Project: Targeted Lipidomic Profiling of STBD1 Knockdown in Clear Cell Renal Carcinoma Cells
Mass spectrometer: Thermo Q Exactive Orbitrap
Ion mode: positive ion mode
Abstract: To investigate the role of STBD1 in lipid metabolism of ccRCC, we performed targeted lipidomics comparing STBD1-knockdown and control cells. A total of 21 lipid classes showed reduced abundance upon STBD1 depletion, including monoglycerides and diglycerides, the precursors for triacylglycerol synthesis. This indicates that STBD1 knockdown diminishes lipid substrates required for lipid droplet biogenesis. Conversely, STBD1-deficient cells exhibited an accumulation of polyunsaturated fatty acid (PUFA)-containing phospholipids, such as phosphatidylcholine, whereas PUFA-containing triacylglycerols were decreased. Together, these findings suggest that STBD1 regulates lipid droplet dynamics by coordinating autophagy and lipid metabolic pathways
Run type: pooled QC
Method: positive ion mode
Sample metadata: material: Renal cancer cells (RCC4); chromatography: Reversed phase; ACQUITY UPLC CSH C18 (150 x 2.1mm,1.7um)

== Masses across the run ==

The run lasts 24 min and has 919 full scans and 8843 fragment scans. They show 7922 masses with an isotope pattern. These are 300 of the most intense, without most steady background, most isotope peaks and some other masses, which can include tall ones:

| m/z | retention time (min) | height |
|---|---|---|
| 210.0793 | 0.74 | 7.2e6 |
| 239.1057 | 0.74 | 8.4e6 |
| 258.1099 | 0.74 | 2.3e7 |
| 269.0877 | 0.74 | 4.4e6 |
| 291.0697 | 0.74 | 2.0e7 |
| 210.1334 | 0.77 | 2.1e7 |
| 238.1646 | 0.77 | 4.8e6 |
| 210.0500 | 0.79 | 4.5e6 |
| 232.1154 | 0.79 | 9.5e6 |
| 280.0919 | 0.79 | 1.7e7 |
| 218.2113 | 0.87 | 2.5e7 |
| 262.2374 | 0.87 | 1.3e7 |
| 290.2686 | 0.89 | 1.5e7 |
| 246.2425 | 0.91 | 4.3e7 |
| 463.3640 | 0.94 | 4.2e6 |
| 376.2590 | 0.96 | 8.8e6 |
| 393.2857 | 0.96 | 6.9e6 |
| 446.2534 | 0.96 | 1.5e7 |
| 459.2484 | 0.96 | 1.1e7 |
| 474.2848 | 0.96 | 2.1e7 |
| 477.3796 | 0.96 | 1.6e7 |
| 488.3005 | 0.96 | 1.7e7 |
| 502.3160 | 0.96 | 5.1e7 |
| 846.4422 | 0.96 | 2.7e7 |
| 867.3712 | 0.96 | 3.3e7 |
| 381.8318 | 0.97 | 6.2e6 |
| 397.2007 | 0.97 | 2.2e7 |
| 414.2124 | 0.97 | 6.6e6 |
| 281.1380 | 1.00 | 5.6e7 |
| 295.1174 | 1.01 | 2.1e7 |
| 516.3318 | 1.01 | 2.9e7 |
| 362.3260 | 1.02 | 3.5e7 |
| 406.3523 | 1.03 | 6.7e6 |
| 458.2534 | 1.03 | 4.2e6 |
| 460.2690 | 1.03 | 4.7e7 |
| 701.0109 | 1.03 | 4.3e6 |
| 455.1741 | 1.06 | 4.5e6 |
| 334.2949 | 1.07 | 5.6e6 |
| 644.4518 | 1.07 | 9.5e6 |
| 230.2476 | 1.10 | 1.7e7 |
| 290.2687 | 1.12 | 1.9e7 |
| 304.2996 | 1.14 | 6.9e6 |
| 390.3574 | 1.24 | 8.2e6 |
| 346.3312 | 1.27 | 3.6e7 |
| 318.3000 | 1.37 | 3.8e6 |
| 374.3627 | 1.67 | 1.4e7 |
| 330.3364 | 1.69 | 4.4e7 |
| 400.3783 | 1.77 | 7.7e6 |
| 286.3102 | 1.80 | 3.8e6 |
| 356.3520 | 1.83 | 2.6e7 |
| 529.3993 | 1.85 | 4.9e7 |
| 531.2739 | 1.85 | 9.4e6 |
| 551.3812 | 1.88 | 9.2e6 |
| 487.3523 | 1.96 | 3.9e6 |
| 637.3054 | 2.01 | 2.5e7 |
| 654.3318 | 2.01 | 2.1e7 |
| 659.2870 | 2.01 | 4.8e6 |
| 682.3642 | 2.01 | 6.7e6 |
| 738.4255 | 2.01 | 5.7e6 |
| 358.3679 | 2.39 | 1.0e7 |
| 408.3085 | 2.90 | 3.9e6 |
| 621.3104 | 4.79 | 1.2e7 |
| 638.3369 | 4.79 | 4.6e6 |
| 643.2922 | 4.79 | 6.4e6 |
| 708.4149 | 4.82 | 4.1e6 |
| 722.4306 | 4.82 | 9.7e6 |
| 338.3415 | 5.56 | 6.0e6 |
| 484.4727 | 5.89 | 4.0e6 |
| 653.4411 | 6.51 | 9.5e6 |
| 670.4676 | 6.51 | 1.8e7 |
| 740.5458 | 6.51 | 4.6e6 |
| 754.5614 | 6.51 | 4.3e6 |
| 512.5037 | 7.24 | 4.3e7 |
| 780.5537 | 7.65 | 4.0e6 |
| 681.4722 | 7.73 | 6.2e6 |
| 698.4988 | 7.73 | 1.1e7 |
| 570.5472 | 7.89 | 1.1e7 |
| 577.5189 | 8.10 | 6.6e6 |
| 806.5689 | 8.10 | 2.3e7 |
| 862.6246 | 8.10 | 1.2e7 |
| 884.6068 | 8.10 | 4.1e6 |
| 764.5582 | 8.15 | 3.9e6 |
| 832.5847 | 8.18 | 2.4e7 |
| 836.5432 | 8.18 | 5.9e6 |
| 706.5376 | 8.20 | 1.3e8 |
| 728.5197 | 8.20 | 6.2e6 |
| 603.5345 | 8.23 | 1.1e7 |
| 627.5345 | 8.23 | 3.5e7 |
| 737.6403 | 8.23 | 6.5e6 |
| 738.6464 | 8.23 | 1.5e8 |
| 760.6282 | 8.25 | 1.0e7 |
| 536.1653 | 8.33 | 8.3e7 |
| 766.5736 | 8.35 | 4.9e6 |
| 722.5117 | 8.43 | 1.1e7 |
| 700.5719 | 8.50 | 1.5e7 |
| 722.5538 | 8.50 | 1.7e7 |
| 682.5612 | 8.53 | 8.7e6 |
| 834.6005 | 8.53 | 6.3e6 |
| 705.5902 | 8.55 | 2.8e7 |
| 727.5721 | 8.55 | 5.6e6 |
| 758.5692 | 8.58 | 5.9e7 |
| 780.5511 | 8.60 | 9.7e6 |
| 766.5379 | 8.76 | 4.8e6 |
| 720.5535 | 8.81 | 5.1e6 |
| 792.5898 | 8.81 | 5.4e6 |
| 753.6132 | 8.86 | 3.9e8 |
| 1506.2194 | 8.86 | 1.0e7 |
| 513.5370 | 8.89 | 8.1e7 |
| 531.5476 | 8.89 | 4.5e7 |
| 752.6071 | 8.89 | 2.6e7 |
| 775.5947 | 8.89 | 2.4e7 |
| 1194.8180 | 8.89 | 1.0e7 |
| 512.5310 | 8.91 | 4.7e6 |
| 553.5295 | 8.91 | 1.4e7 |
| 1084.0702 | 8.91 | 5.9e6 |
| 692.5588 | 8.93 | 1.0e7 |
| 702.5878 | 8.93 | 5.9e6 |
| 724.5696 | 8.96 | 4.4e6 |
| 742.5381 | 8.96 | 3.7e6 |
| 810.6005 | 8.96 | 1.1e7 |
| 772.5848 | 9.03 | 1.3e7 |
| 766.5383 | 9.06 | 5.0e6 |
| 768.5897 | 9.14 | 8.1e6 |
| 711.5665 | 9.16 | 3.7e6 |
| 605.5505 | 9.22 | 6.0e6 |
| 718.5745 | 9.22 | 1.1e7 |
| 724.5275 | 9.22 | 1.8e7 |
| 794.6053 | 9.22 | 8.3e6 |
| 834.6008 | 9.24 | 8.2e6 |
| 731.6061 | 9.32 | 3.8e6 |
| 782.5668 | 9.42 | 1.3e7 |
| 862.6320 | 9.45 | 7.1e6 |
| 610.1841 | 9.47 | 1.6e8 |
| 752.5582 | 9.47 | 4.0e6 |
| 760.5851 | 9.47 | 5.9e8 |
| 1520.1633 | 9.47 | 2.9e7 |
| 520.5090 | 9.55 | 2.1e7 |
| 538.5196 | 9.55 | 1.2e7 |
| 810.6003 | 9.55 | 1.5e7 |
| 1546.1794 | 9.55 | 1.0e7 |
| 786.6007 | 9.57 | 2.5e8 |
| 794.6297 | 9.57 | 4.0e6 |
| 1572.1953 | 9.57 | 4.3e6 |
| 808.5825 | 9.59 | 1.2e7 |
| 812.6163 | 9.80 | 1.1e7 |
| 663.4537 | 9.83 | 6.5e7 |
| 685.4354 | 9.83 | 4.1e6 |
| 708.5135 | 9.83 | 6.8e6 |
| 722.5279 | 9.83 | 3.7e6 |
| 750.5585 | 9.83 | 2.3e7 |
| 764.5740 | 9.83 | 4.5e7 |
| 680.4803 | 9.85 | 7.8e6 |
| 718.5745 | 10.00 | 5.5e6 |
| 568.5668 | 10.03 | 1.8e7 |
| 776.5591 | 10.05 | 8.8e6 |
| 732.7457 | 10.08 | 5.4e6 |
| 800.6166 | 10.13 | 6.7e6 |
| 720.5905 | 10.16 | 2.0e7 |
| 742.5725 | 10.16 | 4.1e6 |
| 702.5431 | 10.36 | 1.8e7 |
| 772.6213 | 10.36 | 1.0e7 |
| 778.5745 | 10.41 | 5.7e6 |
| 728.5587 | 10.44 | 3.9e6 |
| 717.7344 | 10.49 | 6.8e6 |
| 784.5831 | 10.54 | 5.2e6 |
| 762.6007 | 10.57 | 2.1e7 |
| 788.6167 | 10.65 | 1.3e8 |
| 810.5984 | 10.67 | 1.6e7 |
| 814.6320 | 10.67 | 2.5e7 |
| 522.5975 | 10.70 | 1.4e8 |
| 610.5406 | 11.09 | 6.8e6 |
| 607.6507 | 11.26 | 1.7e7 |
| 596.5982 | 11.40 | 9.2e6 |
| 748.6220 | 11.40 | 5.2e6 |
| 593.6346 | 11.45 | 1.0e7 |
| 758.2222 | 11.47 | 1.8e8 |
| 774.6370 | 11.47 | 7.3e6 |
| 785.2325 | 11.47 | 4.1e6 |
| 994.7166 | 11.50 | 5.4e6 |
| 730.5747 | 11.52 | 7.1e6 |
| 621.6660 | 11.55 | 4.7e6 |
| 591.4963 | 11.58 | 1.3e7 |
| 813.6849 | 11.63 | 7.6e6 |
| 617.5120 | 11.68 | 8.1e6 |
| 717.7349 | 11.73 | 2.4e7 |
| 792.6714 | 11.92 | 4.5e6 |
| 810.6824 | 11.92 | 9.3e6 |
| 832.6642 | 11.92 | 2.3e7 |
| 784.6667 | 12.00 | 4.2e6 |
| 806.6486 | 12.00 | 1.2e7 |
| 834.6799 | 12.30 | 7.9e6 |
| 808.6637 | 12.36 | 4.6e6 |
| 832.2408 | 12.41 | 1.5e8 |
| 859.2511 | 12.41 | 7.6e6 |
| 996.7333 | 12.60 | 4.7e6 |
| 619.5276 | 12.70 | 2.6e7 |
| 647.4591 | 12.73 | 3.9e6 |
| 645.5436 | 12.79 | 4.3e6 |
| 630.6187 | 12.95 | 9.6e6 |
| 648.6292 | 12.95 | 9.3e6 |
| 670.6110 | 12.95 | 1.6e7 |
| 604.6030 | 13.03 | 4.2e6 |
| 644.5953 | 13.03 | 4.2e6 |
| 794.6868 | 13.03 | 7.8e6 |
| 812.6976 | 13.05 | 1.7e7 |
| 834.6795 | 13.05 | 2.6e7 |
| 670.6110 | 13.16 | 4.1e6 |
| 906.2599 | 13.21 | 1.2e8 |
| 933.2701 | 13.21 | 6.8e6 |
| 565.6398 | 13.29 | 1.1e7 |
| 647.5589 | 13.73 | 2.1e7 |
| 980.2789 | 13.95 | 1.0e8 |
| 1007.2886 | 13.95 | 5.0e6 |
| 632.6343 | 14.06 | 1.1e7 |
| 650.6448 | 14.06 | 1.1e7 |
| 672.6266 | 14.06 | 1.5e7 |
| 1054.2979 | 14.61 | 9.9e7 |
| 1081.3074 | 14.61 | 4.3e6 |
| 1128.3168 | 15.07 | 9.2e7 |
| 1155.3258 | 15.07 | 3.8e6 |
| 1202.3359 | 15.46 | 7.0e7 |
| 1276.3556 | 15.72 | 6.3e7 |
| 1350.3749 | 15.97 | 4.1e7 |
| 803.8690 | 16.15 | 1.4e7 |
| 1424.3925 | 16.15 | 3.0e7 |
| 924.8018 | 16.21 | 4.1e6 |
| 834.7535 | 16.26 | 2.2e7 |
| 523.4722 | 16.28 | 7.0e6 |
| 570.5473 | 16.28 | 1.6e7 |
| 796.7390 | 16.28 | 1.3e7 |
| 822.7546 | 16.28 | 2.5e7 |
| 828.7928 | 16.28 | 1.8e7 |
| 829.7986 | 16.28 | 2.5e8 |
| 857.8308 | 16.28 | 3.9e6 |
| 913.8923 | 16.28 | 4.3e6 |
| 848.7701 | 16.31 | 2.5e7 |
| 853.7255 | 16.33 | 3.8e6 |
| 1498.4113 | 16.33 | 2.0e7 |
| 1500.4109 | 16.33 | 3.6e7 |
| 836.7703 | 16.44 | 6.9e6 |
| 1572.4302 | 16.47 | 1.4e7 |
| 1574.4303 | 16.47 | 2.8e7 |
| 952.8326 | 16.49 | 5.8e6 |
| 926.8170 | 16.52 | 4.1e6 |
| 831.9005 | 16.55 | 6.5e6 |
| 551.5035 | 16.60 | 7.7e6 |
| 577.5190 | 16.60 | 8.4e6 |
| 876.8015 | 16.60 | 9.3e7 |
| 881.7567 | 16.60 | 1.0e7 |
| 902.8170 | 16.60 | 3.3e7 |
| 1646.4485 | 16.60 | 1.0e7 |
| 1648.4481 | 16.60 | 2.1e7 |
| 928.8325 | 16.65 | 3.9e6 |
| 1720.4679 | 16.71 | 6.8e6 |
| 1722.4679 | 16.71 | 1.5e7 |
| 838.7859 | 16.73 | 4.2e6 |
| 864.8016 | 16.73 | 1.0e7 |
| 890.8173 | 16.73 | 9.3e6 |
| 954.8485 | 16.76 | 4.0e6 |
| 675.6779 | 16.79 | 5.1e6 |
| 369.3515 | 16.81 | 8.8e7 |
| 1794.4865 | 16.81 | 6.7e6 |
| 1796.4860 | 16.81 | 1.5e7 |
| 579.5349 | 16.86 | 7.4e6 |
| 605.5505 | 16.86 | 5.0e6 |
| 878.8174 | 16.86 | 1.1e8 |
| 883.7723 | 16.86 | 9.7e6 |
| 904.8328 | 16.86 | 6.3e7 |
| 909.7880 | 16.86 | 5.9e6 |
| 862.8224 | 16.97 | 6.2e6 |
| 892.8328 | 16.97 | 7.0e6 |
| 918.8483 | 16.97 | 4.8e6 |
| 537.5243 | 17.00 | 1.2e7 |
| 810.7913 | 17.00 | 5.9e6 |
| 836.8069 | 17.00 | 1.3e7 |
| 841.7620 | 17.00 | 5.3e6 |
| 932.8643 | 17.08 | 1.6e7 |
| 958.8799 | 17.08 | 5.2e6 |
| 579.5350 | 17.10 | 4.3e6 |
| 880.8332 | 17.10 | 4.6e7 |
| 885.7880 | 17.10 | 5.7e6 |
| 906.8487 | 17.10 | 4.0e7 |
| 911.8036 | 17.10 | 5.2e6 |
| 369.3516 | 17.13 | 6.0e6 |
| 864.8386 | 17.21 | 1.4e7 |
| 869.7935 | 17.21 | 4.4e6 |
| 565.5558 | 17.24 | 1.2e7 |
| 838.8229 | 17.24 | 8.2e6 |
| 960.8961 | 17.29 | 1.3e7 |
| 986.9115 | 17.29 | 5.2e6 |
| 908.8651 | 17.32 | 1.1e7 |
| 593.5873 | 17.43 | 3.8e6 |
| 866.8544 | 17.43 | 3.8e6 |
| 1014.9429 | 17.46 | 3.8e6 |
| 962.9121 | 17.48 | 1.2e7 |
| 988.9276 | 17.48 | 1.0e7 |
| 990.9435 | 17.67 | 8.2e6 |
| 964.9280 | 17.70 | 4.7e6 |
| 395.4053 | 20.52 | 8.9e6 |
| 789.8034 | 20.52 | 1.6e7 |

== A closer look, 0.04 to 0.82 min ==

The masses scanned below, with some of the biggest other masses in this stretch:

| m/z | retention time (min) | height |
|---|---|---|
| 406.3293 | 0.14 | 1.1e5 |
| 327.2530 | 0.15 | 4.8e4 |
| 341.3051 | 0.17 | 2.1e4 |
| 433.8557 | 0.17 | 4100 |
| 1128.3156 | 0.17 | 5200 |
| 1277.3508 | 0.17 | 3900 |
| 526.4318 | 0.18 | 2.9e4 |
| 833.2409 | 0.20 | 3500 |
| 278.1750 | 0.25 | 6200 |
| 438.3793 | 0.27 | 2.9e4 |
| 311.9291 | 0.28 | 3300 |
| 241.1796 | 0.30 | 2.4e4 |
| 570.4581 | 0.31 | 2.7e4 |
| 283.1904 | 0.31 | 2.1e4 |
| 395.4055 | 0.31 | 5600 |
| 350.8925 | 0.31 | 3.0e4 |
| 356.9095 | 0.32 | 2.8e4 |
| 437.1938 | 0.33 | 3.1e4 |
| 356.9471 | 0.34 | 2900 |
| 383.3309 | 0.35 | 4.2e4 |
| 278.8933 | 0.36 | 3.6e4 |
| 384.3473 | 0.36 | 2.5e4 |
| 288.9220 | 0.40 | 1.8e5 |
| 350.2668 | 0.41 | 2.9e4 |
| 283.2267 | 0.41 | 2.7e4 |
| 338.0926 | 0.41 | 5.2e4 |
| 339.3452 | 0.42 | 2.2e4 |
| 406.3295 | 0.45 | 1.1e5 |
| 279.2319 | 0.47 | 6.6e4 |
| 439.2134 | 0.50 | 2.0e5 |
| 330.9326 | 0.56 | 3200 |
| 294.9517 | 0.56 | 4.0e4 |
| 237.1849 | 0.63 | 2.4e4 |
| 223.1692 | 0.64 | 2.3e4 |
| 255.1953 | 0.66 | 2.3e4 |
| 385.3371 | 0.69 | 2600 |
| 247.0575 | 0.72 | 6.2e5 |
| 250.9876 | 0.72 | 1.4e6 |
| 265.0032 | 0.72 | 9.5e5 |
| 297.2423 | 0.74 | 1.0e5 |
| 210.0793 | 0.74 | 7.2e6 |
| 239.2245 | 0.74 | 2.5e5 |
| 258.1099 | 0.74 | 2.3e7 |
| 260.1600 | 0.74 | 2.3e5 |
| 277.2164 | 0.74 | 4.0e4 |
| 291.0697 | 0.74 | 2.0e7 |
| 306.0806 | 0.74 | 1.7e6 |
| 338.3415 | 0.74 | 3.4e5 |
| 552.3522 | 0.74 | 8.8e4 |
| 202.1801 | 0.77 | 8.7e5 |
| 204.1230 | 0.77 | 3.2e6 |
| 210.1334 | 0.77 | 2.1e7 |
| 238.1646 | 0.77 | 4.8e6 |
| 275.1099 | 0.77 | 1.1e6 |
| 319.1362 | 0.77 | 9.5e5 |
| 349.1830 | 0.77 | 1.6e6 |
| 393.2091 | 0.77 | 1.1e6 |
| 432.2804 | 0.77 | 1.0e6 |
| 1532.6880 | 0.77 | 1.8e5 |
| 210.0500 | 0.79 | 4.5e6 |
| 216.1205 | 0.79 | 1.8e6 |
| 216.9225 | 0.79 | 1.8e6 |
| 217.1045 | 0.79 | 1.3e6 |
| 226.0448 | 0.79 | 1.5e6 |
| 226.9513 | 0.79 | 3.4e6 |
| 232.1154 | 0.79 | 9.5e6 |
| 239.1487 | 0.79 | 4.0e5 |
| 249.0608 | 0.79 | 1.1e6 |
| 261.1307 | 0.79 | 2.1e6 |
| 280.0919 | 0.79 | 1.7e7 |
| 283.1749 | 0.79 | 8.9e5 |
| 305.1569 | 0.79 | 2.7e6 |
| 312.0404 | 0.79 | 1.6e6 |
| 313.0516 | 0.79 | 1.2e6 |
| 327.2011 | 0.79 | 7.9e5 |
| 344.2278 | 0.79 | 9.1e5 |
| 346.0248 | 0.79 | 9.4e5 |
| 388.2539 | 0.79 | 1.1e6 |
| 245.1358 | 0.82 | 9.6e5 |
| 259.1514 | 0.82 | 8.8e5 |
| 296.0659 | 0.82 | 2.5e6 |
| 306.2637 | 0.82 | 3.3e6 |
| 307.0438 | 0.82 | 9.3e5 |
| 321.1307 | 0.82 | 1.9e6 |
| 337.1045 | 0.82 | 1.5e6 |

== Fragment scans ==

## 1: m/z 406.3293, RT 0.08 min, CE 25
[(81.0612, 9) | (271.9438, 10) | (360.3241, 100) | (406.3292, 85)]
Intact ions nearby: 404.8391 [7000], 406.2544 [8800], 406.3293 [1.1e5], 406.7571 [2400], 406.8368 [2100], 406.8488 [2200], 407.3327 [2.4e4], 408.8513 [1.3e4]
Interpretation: Composition C23H45NNaO3+; not identified further. Estimated probability 0.92.
Fragment ions: 406.3292 = C23H45NNaO3+ precursor; 360.3241 = C22H43NNaO+ loss of CH2O2
Structure candidates for C23H45NO3 [M+Na]+, most likely first: Serinolamide A, CCCCCCCCCCCCCC=CCCC(=O)N(C)C(CO)COC, p=0.11; 11-(dodecanoylamino)undecanoic acid, CCCCCCCCCCCC(=O)NCCCCCCCCCCC(=O)O, p=0.04; not listed, p=0.85

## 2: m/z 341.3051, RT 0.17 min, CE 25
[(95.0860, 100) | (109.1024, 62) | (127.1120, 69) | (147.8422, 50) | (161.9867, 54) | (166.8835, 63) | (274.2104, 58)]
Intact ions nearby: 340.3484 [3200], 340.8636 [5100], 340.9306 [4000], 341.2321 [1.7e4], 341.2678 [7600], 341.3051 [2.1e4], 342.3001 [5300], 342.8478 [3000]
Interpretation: Composition C21H41O3+; not identified further. Estimated probability 0.94.
Fragment ions: 127.1120 = C8H15O+; 109.1024 = C8H13+; 95.0860 = C7H11+

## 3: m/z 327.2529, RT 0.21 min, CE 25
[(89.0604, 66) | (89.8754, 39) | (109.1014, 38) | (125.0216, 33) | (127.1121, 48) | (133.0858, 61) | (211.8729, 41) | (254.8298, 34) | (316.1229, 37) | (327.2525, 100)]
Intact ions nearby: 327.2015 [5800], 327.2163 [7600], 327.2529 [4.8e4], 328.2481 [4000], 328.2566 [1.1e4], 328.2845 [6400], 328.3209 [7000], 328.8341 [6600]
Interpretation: Best ion formula, uncertain: C19H35O4+.

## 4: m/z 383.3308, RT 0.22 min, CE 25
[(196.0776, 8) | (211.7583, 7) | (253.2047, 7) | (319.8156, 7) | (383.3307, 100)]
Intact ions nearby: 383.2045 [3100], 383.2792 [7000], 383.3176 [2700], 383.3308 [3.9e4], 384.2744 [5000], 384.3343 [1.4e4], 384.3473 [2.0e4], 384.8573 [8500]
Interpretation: Best ion formula, uncertain: C27H43O+. This scan alone may not settle the call.

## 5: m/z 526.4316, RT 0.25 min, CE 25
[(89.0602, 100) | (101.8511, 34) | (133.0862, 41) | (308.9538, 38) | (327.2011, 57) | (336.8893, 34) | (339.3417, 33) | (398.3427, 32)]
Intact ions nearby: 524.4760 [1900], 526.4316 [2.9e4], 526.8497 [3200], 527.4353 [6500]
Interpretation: Best ion formula, uncertain: C27H60NO8+.

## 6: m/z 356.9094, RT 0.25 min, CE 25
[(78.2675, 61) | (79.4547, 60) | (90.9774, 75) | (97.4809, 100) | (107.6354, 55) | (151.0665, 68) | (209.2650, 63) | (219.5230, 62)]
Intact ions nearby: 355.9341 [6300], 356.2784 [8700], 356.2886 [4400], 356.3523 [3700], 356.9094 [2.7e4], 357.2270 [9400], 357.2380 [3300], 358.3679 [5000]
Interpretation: Reads as inorganic or metal-containing ion. This scan alone may not settle the call. Estimated probability 0.78.

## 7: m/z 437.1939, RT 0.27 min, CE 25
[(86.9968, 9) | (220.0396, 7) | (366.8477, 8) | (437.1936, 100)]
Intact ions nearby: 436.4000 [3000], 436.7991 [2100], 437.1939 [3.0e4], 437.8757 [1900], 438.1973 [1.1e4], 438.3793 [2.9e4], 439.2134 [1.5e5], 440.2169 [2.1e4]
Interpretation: Best ion formula, uncertain: C24H30NaO6+. This ion alone may not settle the call.

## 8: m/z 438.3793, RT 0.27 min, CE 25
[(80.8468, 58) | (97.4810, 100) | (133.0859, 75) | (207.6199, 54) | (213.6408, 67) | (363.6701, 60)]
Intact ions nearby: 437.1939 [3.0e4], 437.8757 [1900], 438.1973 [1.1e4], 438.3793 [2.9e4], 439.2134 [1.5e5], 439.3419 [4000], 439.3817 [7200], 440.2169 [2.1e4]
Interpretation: Composition C23H52NO6+; not identified further. This scan alone may not settle the call. Some main peaks are unassigned, so the spectrum may be mixed.

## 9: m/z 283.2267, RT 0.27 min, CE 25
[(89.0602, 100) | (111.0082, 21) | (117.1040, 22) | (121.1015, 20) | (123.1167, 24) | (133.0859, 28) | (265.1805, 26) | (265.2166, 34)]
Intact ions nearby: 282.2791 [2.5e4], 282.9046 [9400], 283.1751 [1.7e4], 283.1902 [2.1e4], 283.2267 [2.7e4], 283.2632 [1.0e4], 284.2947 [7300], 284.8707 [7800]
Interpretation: Best ion formula, uncertain: C17H31O3+. Estimated probability 0.75. The spectrum may be mixed.
Fragment ions: 265.2166 = C17H29O2+ loss of H2O; 123.1167 = C9H15+ loss of C8H16O3; 121.1015 = C9H13+ loss of C8H18O3

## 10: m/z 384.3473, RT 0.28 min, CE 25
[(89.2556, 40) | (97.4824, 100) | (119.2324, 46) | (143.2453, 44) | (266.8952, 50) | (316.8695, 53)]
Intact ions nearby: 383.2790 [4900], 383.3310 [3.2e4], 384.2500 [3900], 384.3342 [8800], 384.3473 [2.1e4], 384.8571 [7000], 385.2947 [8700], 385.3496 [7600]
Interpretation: Best ion formula, uncertain: C23H46NO3+. This ion alone may not settle the call. Some main peaks are unassigned, so the spectrum may be mixed.

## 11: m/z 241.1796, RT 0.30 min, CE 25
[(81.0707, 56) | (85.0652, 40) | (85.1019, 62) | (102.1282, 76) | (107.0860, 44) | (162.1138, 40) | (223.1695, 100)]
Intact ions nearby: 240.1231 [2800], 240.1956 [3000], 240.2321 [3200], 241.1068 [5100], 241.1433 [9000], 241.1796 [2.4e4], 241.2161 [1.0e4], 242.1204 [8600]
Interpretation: Best ion formula, uncertain: C14H25O3+. This scan alone may not settle the call. Estimated probability 0.89. The spectrum may be mixed.
Fragment ions: 223.1695 = C14H23O2+ loss of H2O; 107.0860 = C8H11+ loss of C6H14O3; 85.1019 = C6H13+ loss of C8H12O3; 85.0652 = C5H9O+ loss of C9H16O2; 81.0707 = C6H9+ loss of C8H16O3

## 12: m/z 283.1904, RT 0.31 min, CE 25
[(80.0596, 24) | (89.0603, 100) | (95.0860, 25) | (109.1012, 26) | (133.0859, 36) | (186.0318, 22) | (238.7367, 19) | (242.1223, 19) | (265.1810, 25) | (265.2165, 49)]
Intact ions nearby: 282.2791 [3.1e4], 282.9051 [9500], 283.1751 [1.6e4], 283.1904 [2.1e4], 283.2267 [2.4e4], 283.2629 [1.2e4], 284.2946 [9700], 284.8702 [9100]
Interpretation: Likely formula C16H26O4 ([M+H]+, ion C16H27O4+). This scan alone may not settle the call. Estimated probability 0.75. The spectrum may be mixed.
Fragment ions: 265.1810 = C16H25O3+ loss of H2O; 109.1012 = C8H13+ loss of C8H14O4; 95.0860 = C7H11+ loss of C9H16O4

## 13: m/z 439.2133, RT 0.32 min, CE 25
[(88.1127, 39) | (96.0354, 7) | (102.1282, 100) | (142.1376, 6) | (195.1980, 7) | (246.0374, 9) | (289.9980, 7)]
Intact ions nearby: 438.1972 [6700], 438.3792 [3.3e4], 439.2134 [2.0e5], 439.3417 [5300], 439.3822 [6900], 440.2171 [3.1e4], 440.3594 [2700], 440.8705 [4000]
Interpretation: Small ions: 102.1282 C6H16N+, 88.1127 C5H14N+. Tentative formulas, best first: C27H27N4O2+, score 0.15. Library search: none.

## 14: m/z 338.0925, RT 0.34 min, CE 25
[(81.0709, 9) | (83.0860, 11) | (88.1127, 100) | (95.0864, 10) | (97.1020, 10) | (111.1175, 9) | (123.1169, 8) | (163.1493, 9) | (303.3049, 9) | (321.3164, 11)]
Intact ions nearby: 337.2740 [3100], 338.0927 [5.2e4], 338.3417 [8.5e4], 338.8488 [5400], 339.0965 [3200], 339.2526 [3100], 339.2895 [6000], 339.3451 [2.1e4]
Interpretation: Small ions: 123.1169 C9H15+, 111.1175 C8H15+, 97.1020 C7H13+, 95.0864 C7H11+, 88.1127 C5H14N+, 83.0860 C6H11+. No confident formula. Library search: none. The spectrum may be mixed.

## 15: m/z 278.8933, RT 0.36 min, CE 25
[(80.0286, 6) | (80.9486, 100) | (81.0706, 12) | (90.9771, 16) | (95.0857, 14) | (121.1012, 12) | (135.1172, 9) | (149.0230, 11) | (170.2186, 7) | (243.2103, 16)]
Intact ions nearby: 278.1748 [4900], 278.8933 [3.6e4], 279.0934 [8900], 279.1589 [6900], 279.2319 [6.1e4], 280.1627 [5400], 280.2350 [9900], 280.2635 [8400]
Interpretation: Reads as inorganic or metal-containing ion. This scan alone may not settle the call. Estimated probability 0.78. The spectrum may be mixed.

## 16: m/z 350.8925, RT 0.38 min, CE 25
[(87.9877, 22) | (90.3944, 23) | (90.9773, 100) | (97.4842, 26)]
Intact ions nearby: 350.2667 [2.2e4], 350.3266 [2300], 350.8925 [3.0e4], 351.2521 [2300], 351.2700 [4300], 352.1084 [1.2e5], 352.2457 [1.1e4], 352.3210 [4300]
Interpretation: Reads as inorganic or metal-containing ion. This scan alone may not settle the call. Estimated probability 0.78.

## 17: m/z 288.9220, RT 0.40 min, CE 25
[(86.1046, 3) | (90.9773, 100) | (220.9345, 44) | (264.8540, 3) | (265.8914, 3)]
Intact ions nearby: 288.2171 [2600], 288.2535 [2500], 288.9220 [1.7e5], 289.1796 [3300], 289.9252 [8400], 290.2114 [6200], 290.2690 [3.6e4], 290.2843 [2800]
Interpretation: Reads as inorganic or metal-containing ion. Estimated probability 0.65.

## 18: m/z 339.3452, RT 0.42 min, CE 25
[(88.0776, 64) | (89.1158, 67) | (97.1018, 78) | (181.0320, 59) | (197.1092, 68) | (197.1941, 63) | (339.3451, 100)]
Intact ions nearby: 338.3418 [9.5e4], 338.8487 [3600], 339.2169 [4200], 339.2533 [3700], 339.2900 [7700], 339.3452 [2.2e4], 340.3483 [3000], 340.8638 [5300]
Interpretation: Composition C22H44NO+; not identified further. What was isolated is the M+1 isotope of that ion.

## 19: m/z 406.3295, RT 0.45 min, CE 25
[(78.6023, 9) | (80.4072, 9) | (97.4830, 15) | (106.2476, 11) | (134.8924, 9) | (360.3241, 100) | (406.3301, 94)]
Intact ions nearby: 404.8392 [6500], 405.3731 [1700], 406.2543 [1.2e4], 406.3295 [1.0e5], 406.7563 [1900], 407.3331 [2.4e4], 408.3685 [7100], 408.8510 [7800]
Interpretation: Best ion formula, uncertain: C23H45NNaO3+. This scan alone may not settle the call. Estimated probability 0.90.
Fragment ions: 406.3301 = C23H45NNaO3+ precursor; 360.3241 = C22H43NNaO+ loss of CH2O2
Structure candidates for C23H45NO3 [M+Na]+, most likely first: Serinolamide A, CCCCCCCCCCCCCC=CCCC(=O)N(C)C(CO)COC, p=0.26; not listed, p=0.74

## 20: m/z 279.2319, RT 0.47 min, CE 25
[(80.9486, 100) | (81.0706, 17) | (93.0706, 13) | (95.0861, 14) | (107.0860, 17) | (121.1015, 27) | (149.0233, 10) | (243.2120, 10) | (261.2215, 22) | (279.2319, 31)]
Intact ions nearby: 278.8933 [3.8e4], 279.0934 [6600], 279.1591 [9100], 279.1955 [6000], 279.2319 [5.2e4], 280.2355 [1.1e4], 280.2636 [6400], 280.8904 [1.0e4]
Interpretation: Composition C18H31O2+; not identified further. Estimated probability 1.00. The spectrum may be mixed.
Fragment ions: 279.2319 = C18H31O2+ precursor; 261.2215 = C18H29O+ loss of H2O; 243.2120 = C18H27+ loss of 2 H2O; 121.1015 = C9H13+ loss of C9H18O2; 107.0860 = C8H11+ loss of C10H20O2; 95.0861 = C7H11+ loss of C11H20O2; 93.0706 = C7H9+ loss of C11H22O2; 81.0706 = C6H9+ loss of C12H22O2

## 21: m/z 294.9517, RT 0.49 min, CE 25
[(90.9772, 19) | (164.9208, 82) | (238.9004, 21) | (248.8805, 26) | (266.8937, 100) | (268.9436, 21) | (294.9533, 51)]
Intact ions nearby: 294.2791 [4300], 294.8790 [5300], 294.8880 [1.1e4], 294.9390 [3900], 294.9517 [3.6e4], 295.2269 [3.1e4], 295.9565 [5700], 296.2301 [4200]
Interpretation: Reads as inorganic or metal-containing ion. This scan alone may not settle the call. Estimated probability 0.78. The spectrum may be mixed.

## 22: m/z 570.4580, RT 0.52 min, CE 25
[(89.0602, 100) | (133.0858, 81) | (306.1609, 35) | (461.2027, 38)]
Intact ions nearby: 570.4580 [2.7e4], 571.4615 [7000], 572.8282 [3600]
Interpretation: Likely formula C29H60O9 ([M+NH4]+, ion C29H64NO9+). Estimated probability 0.74.
Fragment ions: 133.0858 = C6H13O3+; 89.0602 = C4H9O2+
Structure candidates for C29H60O9 [M+NH4]+, most likely first: CCCCCCCCCCCCCOCCOCCOCCOCCOCCOCCOCCOCCO, p=0.07; CC(C)CCCCCCCCCCOCCOCCOCCOCCOCCOCCOCCOCCO, p=0.03; not listed, p=0.90

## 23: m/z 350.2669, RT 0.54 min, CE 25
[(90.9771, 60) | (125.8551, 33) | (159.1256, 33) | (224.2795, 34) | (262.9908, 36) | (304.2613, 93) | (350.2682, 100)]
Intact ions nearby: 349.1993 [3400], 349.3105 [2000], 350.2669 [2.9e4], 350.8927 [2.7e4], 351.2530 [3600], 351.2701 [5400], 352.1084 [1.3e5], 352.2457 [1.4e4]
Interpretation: Best ion formula, uncertain: C19H37NNaO3+. This scan alone may not settle the call.

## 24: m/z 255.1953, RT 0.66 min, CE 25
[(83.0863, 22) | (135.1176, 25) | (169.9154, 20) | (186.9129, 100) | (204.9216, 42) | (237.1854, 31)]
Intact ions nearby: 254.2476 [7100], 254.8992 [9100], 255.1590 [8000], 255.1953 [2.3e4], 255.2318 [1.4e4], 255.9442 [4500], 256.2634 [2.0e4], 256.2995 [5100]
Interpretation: Best ion formula, uncertain: C15H27O3+. This scan alone may not settle the call. Some main peaks are unassigned, so the spectrum may be mixed. The spectrum may be mixed.

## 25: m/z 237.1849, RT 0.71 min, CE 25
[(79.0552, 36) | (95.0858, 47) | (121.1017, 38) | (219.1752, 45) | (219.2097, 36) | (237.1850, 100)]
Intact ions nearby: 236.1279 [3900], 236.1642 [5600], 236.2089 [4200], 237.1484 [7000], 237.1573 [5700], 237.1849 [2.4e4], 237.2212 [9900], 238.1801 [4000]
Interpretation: Composition C15H25O2+; not identified further. Estimated probability 1.00.
Fragment ions: 237.1850 = C15H25O2+ precursor; 219.1752 = C15H23O+ loss of H2O; 121.1017 = C9H13+ loss of C6H12O2; 95.0858 = C7H11+ loss of C8H14O2; 79.0552 = C6H7+ loss of C9H18O2

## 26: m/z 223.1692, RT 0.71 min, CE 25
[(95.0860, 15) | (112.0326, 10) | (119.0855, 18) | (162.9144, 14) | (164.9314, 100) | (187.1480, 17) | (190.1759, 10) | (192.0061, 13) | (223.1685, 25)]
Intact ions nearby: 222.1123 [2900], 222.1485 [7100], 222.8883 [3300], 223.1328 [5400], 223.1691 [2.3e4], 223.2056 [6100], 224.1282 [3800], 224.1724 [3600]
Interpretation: Composition C14H23O2+; not identified further. This scan alone may not settle the call. Some main peaks are unassigned, so the spectrum may be mixed. The spectrum may be mixed.

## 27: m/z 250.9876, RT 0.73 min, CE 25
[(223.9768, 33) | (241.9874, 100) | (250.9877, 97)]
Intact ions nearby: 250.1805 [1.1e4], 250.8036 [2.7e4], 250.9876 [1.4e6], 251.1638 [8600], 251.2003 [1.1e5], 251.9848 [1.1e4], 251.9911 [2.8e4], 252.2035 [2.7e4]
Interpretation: Reads as inorganic or metal-containing ion. Estimated probability 0.80.

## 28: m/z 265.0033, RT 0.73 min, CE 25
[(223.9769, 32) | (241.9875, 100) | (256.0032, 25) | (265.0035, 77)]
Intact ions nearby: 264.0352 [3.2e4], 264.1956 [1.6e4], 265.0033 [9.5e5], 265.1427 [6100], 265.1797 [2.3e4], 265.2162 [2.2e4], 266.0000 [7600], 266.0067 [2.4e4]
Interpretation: Probably not a sample metabolite as such: iron adduct ion, FeC10H11NO4+. Estimated probability 0.57.

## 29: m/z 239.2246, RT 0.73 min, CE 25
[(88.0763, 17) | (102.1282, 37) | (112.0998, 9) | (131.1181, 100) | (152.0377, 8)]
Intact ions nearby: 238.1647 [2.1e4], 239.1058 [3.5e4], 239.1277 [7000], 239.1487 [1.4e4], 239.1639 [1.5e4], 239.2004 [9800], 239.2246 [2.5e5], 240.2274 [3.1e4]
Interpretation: Small ions: 102.1282 C6H16N+. No confident formula. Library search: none.

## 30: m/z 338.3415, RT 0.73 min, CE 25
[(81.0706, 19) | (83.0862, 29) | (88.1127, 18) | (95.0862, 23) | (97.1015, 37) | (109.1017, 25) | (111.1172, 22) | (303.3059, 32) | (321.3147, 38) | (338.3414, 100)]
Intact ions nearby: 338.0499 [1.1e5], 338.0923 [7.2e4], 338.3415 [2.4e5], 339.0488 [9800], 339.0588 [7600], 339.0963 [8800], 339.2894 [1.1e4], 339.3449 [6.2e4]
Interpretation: Composition C22H44NO+; not identified further. Estimated probability 1.00. Class: Fatty Acyls.
Fragment ions: 338.3414 = C22H44NO+ precursor; 303.3059 = C22H39+ loss of H2O + NH3; 111.1172 = C8H15+; 109.1017 = C8H13+; 97.1015 = C7H13+; 95.0862 = C7H11+; 88.1127 = C5H14N+; 83.0862 = C6H11+; 81.0706 = C6H9+

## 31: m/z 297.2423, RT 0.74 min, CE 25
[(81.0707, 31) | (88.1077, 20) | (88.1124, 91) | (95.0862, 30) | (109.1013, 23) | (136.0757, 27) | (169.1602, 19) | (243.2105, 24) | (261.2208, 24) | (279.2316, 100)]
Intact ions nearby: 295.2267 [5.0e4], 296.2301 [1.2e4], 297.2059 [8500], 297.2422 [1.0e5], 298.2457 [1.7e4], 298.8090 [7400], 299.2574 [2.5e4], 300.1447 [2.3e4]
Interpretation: Best ion formula, uncertain: C18H33O3+.

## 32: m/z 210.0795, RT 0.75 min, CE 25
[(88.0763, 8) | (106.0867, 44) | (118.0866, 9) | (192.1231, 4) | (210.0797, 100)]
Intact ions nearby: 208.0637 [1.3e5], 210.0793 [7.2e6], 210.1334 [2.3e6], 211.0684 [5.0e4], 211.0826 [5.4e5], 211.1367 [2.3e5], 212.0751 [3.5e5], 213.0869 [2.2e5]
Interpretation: Best ion formula, uncertain: C7H16NO4S+. Estimated probability 0.79.
Fragment ions: 210.0797 = C7H16NO4S+ precursor; 118.0866 = C5H12NO2+ loss of C2H4O2S; 106.0867 = C4H12NO2+ loss of C3H4O2S; 88.0763 = C4H10NO+ loss of C3H6O3S
Structure candidates, most likely first: 3-[bis(2-hydroxyethyl)amino]propane-1-sulfonic acid, O=S(=O)(O)CCCN(CCO)CCO as [M+H-H2O]+, p=0.25; 2-[bis(2-hydroxyethyl)amino]-3-sulfanylpropanoic acid, O=C(O)C(CS)N(CCO)CCO as [M+H]+, p=0.09; not listed, p=0.66

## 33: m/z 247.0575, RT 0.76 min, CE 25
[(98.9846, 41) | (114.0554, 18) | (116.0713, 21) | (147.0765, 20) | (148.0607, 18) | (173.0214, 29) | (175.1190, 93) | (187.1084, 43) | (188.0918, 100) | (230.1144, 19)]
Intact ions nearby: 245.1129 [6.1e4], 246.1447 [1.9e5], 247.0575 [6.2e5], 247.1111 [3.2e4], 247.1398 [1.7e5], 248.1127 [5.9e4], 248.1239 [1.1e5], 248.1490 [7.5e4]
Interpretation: Small ions: 116.0713 C5H10NO2+, 114.0554 C5H8NO2+. No confident formula. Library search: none.

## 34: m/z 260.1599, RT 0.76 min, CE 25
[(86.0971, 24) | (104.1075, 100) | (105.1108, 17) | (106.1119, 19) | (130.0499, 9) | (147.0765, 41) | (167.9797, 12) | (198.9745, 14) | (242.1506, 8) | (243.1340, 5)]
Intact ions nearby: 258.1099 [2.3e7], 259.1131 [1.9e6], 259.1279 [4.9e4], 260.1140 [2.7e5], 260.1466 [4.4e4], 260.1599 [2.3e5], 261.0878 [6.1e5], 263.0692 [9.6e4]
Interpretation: Likely formula C11H21N3O4 ([M+H]+, ion C11H22N3O4+). Estimated probability 0.96.
Fragment ions: 242.1506 = C11H20N3O3+ loss of H2O; 147.0765 = C5H11N2O3+ loss of C6H11NO; 130.0499 = C5H8NO3+ loss of C6H14N2O; 104.1075 = C5H14NO+ loss of C6H8N2O3; 86.0971 = C5H12N+ loss of C6H10N2O4

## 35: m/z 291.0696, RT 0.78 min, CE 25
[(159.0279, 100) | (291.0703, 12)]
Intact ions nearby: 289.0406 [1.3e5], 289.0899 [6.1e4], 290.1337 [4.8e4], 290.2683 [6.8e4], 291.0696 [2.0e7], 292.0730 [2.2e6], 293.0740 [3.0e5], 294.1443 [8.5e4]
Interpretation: [M+Na]+ of C10H12N4O5; a weak lead is Inosine, O=c1nc[nH]c2c1ncn2C1OC(CO)C(O)C1O or something close to it. This ion alone may not settle the call. Estimated probability 0.58.
Fragment ions: 291.0703 = C10H12N4NaO5+ precursor; 159.0279 = C5H4N4NaO+ loss of C5H8O4

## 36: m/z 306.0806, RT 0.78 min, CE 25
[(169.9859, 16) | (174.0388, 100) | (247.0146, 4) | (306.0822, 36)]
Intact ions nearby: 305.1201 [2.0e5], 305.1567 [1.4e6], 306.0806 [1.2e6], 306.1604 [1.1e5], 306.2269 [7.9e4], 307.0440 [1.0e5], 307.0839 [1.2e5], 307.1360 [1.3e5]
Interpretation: [M+Na]+ of C10H13N5O5; a weak lead is Guanosine, Nc1nc2c(ncn2C2OC(CO)C(O)C2O)c(=O)[nH]1 or something close to it. Estimated probability 0.52.
Fragment ions: 306.0822 = C10H13N5NaO5+ precursor; 174.0388 = C5H5N5NaO+ loss of C5H8O4
Structure candidates for C10H13N5O5 [M+Na]+, most likely first: Guanosine, Nc1nc2c(ncn2C2OC(CO)C(O)C2O)c(=O)[nH]1, p=0.28; not listed, p=0.72

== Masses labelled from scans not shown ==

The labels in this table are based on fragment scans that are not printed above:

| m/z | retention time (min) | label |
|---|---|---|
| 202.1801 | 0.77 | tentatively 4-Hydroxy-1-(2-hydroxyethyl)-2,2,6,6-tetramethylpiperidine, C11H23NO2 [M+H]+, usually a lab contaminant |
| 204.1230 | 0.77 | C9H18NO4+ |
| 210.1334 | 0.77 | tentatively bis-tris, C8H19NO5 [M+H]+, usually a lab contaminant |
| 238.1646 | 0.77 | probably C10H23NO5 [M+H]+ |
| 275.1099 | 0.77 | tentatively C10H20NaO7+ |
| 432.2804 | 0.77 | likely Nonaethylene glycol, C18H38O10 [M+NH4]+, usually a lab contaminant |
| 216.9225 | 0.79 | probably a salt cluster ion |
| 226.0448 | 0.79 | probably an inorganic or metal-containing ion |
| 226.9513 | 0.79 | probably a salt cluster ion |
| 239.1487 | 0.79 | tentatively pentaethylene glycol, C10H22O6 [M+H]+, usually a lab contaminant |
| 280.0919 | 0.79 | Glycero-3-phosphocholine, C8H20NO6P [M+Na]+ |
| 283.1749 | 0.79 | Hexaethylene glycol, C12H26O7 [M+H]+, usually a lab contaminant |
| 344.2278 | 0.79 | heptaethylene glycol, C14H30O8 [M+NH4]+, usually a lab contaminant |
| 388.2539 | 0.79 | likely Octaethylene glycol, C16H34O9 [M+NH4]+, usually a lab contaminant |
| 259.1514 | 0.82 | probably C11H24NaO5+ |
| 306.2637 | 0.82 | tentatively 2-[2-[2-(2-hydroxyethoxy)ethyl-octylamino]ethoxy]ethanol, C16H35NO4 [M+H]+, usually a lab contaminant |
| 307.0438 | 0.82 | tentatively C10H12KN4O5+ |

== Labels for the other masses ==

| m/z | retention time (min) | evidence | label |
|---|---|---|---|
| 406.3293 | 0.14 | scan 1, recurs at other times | C23H45NNaO3+ (perhaps background, or a peak's tail) |
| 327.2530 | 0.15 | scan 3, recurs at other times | tentatively C19H35O4+ (perhaps background, or a peak's tail) |
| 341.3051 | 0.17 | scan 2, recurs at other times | C21H41O3+ (perhaps background, or a peak's tail) |
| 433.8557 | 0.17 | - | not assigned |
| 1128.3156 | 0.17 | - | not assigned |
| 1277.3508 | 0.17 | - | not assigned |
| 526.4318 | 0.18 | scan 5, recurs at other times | tentatively C27H60NO8+ (perhaps background, or a peak's tail) |
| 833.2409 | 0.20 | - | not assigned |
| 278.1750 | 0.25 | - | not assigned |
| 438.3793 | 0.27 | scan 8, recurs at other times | probably C23H52NO6+ (the spectrum may be mixed) (perhaps background, or a peak's tail) |
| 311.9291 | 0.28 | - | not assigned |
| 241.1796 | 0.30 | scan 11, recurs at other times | tentatively C14H25O3+ (the spectrum may be mixed) (perhaps background, or a peak's tail) |
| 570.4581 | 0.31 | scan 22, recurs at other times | probably C29H60O9 [M+NH4]+ (perhaps background, or a peak's tail) |
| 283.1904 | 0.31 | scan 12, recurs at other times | probably C16H26O4 [M+H]+ (the spectrum may be mixed) (perhaps background, or a peak's tail) |
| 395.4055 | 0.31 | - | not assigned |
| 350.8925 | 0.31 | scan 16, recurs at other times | probably an inorganic or metal-containing ion (perhaps background, or a peak's tail) |
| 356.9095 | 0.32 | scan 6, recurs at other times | probably an inorganic or metal-containing ion (perhaps background, or a peak's tail) |
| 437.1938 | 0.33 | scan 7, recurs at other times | tentatively C24H30NaO6+ (perhaps background, or a peak's tail) |
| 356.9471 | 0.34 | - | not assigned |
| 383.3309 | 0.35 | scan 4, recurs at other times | tentatively C27H43O+ (perhaps background, or a peak's tail) |
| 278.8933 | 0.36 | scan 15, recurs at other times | probably an inorganic or metal-containing ion (perhaps background, or a peak's tail) |
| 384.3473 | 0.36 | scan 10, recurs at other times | tentatively C23H46NO3+ (the spectrum may be mixed) (perhaps background, or a peak's tail) |
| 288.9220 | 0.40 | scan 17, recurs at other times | probably an inorganic or metal-containing ion (perhaps background, or a peak's tail) |
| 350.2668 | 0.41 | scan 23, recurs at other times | tentatively C19H37NNaO3+ (perhaps background, or a peak's tail) |
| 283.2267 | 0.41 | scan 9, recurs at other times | tentatively C17H31O3+ (the spectrum may be mixed) (perhaps background, or a peak's tail) |
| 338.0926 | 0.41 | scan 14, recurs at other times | not assigned (perhaps background, or a peak's tail) |
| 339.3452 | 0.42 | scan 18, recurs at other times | perhaps an isotope peak of C22H44NO+ (perhaps background, or a peak's tail) |
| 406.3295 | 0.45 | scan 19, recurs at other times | tentatively C23H45NNaO3+ (perhaps background, or a peak's tail) |
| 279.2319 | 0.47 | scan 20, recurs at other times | C18H31O2+ (the spectrum may be mixed) (perhaps background, or a peak's tail) |
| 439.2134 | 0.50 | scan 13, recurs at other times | not assigned (perhaps background, or a peak's tail) |
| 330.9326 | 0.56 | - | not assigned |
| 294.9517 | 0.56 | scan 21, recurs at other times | probably an inorganic or metal-containing ion (perhaps background, or a peak's tail) |
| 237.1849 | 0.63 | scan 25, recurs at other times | C15H25O2+ (perhaps background, or a peak's tail) |
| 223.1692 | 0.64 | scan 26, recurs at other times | probably C14H23O2+ (the spectrum may be mixed) (perhaps background, or a peak's tail) |
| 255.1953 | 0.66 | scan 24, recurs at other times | tentatively C15H27O3+ (the spectrum may be mixed) (perhaps background, or a peak's tail) |
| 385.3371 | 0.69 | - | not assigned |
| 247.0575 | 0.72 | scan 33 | not assigned |
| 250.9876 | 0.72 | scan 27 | probably an inorganic or metal-containing ion |
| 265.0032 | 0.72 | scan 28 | probably an iron adduct ion |
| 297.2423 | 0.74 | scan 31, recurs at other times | tentatively C18H33O3+ (perhaps background, or a peak's tail) |
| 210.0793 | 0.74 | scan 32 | tentatively C7H16NO4S+ |
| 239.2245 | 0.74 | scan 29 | not assigned |
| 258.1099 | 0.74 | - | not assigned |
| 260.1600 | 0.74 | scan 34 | probably C11H21N3O4 [M+H]+ |
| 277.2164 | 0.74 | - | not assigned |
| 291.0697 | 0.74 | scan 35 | tentatively Inosine or an isomer, C10H12N4O5 [M+Na]+ |
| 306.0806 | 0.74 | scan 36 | tentatively Guanosine or an isomer, C10H13N5O5 [M+Na]+ |
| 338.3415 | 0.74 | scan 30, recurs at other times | C22H44NO+ (perhaps background, or a peak's tail) |
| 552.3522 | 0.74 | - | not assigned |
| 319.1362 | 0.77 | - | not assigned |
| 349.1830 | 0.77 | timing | probably [M+Na]+ of the molecule that gives 344.2278 (heptaethylene glycol), usually a lab contaminant |
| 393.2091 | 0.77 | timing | probably [M+Na]+ of the molecule that gives 388.2539 (likely Octaethylene glycol), usually a lab contaminant |
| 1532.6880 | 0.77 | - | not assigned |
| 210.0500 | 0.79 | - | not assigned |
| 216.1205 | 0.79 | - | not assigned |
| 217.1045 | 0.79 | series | likely an ethoxylated polymer, in a series 44.026 Da apart in neutral mass |
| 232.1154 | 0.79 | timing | probably [M+Na]+ of the molecule that gives 210.1334 (tentatively bis-tris), usually a lab contaminant |
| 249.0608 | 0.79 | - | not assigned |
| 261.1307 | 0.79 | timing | probably [M+Na]+ of the molecule that gives 239.1487 (tentatively pentaethylene glycol), usually a lab contaminant |
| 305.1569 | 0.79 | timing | probably [M+Na]+ of the molecule that gives 283.1749 (Hexaethylene glycol), usually a lab contaminant |
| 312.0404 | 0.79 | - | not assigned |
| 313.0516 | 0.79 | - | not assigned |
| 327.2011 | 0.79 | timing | probably [M+H]+ of the molecule that gives 344.2278 (heptaethylene glycol), usually a lab contaminant |
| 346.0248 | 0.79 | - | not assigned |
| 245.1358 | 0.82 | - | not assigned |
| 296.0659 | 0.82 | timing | probably [M+K]+ of the molecule that gives 280.0919 (Glycero-3-phosphocholine) |
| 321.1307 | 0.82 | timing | probably [M+K]+ of the molecule that gives 283.1749 (Hexaethylene glycol), usually a lab contaminant |
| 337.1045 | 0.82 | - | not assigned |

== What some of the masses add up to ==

- At 0.77 min, 2 masses probably come from one molecule, tentatively bis-tris (C8H19NO5), usually a lab contaminant: 210.1334 [M+H]+ and 232.1154 [M+Na]+.
- At 0.79 min, 2 masses probably come from one molecule, Glycero-3-phosphocholine (C8H20NO6P): 280.0919 [M+Na]+ and 296.0659 [M+K]+.
- At 0.79 min, 2 masses probably come from one molecule, likely Octaethylene glycol (C16H34O9), usually a lab contaminant: 388.2539 [M+NH4]+ and 393.2091 [M+Na]+.
- At 0.79 min, 3 masses probably come from one molecule, heptaethylene glycol (C14H30O8), usually a lab contaminant: 344.2278 [M+NH4]+, 327.2011 [M+H]+ and 349.1830 [M+Na]+.
- At 0.79 min, 3 masses probably come from one molecule, Hexaethylene glycol (C12H26O7), usually a lab contaminant: 283.1749 [M+H]+, 305.1569 [M+Na]+ and 321.1307 [M+K]+.
- At 0.79 min, 2 masses probably come from one molecule, tentatively pentaethylene glycol (C10H22O6), usually a lab contaminant: 239.1487 [M+H]+ and 261.1307 [M+Na]+.